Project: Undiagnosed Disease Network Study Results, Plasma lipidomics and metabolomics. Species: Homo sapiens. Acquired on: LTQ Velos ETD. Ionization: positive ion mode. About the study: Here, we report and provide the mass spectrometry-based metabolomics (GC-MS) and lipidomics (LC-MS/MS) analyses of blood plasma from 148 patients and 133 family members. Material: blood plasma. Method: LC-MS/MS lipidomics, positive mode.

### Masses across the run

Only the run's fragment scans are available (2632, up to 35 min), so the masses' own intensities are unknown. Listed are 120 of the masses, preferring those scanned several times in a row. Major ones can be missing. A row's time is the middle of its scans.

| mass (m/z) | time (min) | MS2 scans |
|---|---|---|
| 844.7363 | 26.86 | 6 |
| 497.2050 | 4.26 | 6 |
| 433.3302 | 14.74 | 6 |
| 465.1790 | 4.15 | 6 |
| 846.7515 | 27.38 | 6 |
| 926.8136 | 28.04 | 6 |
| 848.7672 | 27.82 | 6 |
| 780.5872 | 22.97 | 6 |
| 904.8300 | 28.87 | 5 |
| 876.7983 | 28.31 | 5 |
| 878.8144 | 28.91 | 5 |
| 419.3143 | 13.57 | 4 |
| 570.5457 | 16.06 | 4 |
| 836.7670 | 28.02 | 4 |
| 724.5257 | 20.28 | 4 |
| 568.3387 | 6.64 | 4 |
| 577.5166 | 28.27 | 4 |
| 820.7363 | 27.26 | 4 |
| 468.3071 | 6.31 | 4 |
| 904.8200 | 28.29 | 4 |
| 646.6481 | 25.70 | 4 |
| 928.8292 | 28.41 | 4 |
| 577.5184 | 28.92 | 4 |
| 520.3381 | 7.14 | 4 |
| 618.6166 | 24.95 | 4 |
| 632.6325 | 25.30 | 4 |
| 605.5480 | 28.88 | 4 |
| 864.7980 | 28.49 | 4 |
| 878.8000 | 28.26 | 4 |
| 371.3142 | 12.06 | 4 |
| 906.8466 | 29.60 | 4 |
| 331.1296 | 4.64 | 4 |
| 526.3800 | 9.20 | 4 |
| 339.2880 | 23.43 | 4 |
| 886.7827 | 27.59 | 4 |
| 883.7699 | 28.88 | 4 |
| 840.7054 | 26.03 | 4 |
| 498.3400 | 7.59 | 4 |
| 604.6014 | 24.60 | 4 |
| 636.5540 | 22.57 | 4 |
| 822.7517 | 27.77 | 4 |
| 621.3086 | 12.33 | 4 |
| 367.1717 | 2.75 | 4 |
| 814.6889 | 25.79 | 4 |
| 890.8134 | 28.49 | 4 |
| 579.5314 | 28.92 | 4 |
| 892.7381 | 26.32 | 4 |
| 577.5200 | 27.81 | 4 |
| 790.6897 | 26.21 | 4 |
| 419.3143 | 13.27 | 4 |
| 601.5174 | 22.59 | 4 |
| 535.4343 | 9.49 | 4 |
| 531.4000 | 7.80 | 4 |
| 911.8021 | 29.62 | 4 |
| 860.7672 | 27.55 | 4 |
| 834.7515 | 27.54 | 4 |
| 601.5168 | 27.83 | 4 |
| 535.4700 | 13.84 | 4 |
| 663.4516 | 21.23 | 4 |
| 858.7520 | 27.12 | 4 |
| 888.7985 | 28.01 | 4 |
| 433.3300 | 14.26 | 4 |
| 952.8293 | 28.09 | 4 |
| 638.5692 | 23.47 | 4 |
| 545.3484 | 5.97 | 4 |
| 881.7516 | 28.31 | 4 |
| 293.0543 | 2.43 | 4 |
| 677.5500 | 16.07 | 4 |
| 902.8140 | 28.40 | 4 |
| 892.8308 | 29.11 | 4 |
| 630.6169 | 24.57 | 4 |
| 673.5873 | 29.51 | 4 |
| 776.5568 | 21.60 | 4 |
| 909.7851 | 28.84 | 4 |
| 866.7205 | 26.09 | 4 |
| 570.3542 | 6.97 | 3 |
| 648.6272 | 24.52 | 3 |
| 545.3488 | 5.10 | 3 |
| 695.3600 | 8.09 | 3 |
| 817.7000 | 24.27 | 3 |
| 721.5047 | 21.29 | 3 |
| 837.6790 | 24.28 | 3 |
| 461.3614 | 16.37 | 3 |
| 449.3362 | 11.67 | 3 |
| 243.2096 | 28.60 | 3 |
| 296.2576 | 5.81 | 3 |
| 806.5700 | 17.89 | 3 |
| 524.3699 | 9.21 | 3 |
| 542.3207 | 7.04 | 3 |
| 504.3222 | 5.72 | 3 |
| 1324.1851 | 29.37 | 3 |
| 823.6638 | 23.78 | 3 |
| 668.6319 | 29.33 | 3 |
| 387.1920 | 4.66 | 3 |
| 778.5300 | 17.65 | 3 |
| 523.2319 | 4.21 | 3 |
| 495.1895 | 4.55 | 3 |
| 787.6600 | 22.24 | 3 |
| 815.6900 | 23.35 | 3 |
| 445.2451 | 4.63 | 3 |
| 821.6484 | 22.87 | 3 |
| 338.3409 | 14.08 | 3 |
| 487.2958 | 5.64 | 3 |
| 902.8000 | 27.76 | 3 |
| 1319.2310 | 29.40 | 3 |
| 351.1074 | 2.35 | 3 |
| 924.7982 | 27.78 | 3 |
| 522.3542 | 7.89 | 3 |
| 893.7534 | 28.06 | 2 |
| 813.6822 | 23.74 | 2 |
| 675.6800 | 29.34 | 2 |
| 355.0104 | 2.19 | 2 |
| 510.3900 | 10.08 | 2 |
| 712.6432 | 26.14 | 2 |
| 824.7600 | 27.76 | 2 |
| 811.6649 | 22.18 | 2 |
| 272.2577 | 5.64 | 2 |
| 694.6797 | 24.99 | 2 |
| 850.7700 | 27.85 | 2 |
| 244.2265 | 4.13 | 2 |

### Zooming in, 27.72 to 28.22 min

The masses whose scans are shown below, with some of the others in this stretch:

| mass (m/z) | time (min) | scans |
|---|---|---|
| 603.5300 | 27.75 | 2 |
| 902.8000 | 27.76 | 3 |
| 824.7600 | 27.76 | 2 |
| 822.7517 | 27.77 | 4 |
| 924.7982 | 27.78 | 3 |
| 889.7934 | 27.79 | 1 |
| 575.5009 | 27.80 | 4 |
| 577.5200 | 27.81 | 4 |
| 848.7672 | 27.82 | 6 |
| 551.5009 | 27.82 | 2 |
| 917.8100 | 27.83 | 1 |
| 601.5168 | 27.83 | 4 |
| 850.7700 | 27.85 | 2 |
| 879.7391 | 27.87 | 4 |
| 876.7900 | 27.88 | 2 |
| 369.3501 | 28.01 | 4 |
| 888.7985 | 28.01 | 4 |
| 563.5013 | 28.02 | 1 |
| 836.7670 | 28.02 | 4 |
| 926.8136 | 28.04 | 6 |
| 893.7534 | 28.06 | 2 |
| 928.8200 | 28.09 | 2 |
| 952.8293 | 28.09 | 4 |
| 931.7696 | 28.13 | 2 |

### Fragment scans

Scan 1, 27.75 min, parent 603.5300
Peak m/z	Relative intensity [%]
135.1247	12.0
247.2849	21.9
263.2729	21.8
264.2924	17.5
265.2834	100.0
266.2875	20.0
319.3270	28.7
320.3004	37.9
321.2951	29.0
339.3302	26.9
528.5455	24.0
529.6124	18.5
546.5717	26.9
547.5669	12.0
Composition C39H71O4+; not identified further. A better scan would help confirm this.

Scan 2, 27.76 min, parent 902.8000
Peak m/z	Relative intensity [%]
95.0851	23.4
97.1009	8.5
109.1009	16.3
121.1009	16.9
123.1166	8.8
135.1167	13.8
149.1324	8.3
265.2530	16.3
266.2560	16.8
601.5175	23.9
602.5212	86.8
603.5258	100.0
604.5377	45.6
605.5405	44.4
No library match. No confident formula. Small ions: 149.1324 C11H17+, 135.1167 C10H15+, 123.1166 C9H15+, 121.1009 C9H13+, 109.1009 C8H13+, 97.1009 C7H13+, 95.0851 C7H11+.

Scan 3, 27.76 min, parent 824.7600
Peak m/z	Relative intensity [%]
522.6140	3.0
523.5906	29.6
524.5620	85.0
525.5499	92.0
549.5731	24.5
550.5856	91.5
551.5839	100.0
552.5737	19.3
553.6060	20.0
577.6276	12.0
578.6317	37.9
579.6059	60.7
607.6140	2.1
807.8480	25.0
Ion formula probably C51H100NO6+. What was isolated is the M+2 isotope of that ion.

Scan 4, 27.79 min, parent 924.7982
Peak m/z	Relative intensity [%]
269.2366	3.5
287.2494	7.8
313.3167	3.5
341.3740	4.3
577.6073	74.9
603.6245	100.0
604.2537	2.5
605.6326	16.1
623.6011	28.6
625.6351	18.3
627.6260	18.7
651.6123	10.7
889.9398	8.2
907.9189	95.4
Ion formula probably C59H106NO6+.

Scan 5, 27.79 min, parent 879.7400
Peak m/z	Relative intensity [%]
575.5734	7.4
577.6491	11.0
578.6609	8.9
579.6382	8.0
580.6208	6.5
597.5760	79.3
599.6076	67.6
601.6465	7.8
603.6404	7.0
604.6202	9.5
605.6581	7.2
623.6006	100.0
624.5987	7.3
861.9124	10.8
Composition C55H100NaO6+; not identified further. A better scan would help confirm this.

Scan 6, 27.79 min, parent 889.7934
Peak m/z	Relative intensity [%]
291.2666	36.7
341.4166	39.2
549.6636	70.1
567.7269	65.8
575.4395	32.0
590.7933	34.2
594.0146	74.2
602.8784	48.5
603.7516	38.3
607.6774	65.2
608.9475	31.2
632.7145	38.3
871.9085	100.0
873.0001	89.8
Composition C55H105N2O6+; not identified further. This ion alone may not settle the call.

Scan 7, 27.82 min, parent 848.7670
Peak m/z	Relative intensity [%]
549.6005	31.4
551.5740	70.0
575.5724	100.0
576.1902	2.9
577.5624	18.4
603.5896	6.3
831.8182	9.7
Composition C53H102NO6+; not identified further. A better scan would help confirm this.

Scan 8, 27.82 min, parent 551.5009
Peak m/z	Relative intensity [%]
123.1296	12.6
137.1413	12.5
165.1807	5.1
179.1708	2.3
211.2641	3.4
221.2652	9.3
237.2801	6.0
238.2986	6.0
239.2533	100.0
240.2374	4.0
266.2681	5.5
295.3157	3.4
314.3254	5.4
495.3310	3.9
Composition C35H67O4+; not identified further. A better scan would help confirm this.

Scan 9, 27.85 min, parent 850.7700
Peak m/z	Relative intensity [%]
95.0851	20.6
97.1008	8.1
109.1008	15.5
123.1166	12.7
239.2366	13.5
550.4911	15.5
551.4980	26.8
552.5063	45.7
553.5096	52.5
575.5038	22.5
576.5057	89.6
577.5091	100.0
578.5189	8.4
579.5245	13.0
Ion formula probably C53H102NO6+. What was isolated is the M+2 isotope of that ion.

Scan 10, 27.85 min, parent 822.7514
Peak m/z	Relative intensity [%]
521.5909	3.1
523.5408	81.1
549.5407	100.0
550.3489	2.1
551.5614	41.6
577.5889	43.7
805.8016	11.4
Composition C51H100NO6+; not identified further. A better scan would help confirm this.

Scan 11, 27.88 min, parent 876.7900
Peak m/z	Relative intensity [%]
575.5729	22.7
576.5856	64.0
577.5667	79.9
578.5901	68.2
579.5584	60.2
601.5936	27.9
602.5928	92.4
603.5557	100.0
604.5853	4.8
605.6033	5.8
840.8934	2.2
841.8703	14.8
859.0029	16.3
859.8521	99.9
Ion formula probably C55H104NO6+. What was isolated is the M+2 isotope of that ion.

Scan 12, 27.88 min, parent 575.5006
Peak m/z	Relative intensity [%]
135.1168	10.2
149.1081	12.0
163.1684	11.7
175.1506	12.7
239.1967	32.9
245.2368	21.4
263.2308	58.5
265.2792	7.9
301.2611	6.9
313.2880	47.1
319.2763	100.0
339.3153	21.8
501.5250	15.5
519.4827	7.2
Ion formula probably C37H67O4+. A better scan would help confirm this.

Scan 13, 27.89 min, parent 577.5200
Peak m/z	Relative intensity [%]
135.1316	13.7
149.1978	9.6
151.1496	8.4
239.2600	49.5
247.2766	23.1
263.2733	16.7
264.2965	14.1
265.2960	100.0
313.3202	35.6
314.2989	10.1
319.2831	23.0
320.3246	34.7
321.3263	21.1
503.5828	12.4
Composition C37H69O4+; not identified further. A better scan would help confirm this.

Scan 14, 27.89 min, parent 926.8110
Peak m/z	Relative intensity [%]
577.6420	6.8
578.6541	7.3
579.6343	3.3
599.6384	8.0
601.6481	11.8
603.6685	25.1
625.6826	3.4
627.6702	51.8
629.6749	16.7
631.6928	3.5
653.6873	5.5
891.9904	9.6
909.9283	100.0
Composition C59H108NO6+; not identified further. A better scan would help confirm this.

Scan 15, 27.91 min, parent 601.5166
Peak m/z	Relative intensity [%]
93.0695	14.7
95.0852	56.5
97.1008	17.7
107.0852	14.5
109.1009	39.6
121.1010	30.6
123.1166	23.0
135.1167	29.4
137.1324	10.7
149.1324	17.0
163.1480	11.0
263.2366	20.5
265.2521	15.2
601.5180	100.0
Ion formula probably C39H69O4+.
Assigned peaks:
93.0695 C7H9+
95.0852 C7H11+
97.1008 C7H13+
107.0852 C8H11+
109.1009 C8H13+
121.1010 C9H13+
123.1166 C9H15+
135.1167 C10H15+
137.1324 C10H17+
149.1324 C11H17+
163.1480 C12H19+
263.2366 C18H31O+
265.2521 C18H33O+
601.5180 C39H69O4+ precursor

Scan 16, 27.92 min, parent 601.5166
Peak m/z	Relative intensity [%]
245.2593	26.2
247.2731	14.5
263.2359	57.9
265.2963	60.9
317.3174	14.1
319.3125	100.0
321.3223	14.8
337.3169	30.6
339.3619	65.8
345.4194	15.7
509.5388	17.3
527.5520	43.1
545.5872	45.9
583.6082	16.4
Ion formula probably C39H69O4+.

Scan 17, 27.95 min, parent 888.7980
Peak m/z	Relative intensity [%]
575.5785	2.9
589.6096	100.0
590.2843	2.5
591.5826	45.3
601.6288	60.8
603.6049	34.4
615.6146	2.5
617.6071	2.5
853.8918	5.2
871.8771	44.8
Composition C56H106NO6+; not identified further. A better scan would help confirm this.

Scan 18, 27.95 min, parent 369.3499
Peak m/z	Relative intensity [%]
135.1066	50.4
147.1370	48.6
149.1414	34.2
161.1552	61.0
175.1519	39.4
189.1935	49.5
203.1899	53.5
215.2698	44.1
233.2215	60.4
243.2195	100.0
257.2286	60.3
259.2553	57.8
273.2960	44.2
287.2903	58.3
Composition C27H45+; not identified further. A better scan would help confirm this. Much of the strong signal is not assigned to this ion.

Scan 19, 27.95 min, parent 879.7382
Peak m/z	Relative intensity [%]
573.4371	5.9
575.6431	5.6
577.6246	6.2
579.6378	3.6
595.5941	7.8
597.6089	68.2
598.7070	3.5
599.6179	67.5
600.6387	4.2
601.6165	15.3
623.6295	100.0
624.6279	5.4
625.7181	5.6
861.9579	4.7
Composition C55H100NaO6+; not identified further. A better scan would help confirm this.

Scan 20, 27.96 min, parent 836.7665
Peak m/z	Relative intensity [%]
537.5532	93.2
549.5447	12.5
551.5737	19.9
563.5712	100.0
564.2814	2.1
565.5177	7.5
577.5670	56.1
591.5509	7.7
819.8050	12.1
Ion formula probably C52H102NO6+. A better scan would help confirm this.

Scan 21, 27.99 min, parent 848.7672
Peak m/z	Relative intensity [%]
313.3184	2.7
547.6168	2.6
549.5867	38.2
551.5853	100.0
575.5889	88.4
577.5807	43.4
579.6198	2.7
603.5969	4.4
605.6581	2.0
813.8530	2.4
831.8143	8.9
Ion formula probably C53H102NO6+. A better scan would help confirm this.

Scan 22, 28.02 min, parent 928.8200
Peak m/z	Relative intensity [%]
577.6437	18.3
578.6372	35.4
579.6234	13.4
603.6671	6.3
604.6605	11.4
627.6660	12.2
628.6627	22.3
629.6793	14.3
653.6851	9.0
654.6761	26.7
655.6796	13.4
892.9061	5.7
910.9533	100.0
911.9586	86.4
Ion formula probably C59H108NO6+. What was isolated is the M+2 isotope of that ion.

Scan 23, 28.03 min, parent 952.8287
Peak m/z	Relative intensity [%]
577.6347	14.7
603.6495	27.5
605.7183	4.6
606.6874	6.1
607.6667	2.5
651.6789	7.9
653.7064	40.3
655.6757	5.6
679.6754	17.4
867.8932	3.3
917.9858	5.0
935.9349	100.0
Ion formula probably C61H110NO6+. Much of the strong signal is not assigned to this ion.

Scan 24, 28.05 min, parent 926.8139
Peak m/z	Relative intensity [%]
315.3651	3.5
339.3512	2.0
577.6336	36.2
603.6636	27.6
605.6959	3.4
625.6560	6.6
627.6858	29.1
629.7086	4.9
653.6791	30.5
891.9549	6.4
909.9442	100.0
Ion formula probably C59H108NO6+.

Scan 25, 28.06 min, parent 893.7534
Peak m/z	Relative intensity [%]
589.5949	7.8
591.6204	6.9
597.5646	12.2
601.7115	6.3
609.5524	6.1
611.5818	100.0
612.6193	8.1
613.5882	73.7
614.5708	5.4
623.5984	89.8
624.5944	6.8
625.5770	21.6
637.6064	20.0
Composition C56H102NaO6+; not identified further. Likely class: Glycerolipids. A better scan would help confirm this.
Assigned peaks:
623.5984 C40H79O4+
625.5770 C39H77O5+

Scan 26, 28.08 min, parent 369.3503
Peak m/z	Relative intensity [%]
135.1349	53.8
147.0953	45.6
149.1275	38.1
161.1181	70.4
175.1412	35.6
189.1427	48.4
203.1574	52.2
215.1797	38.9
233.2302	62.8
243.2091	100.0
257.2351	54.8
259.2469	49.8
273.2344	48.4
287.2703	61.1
Ion formula probably C27H45+. Much of the strong signal is not assigned to this ion.

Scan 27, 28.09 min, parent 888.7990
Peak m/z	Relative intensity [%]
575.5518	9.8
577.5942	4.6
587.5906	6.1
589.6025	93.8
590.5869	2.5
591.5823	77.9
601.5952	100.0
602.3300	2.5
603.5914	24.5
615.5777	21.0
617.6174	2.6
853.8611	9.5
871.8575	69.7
Ion formula probably C56H106NO6+. A better scan would help confirm this.

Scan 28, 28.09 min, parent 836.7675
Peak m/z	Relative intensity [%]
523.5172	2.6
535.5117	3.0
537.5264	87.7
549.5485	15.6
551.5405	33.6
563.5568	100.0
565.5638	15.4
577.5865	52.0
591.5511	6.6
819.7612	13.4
Ion formula probably C52H102NO6+. A better scan would help confirm this.

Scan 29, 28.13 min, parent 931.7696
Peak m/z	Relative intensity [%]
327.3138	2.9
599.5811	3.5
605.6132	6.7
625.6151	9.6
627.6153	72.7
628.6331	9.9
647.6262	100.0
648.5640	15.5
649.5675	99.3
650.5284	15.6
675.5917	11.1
Composition C59H104NaO6+; not identified further. A better scan would help confirm this.

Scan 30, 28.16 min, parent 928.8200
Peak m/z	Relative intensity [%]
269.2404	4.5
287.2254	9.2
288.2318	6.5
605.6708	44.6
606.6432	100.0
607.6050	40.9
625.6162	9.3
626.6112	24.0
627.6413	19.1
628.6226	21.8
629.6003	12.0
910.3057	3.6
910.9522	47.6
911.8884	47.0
Ion formula probably C59H108NO6+. What was isolated is the M+2 isotope of that ion.

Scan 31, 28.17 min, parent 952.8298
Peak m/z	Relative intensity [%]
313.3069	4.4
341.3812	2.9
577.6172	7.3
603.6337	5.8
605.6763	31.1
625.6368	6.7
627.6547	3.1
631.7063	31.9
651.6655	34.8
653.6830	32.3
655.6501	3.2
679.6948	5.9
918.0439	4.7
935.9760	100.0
Ion formula probably C61H110NO6+.

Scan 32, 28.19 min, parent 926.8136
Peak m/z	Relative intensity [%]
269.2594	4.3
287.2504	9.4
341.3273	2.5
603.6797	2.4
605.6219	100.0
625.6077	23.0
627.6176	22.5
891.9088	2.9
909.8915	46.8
C59H108NO6+; most likely C59H104O6 as [M+NH4]+. No structure assigned. A better scan would help confirm this.
Assigned peaks:
605.6219 C41H81O2+

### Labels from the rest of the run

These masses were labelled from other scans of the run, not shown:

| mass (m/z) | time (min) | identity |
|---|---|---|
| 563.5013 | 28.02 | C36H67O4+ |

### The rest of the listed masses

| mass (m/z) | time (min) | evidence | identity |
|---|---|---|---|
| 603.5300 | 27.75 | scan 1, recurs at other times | probably C39H71O4+ (perhaps background, or a peak's tail) |
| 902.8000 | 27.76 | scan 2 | unknown |
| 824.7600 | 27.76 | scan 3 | perhaps an isotope peak of C51H100NO6+ |
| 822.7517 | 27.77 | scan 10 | probably C51H100NO6+ |
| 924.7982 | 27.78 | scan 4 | tentatively C59H106NO6+ |
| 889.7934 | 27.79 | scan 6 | probably C55H105N2O6+ |
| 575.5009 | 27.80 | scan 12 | tentatively C37H67O4+ |
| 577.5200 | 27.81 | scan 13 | probably C37H69O4+ |
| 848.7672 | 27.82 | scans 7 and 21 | probably C53H102NO6+ |
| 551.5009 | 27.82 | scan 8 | probably C35H67O4+ |
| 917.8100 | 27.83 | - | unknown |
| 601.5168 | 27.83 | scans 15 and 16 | tentatively C39H69O4+ |
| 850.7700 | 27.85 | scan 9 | perhaps an isotope peak of C53H102NO6+ |
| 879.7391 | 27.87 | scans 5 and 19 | probably C55H100NaO6+ |
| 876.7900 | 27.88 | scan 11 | perhaps an isotope peak of C55H104NO6+ |
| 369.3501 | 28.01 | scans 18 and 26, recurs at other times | probably C27H45+ (the spectrum may be mixed) (perhaps background, or a peak's tail) |
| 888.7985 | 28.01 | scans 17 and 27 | probably C56H106NO6+ |
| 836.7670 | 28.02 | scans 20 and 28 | tentatively C52H102NO6+ |
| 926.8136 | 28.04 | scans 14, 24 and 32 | probably C59H104O6 [M+NH4]+ |
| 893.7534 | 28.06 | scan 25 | probably C56H102NaO6+ |
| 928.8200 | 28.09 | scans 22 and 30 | perhaps an isotope peak of C59H108NO6+ |
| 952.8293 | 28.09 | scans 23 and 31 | tentatively C61H110NO6+ (the spectrum may be mixed) |
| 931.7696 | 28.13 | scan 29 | probably C59H104NaO6+ |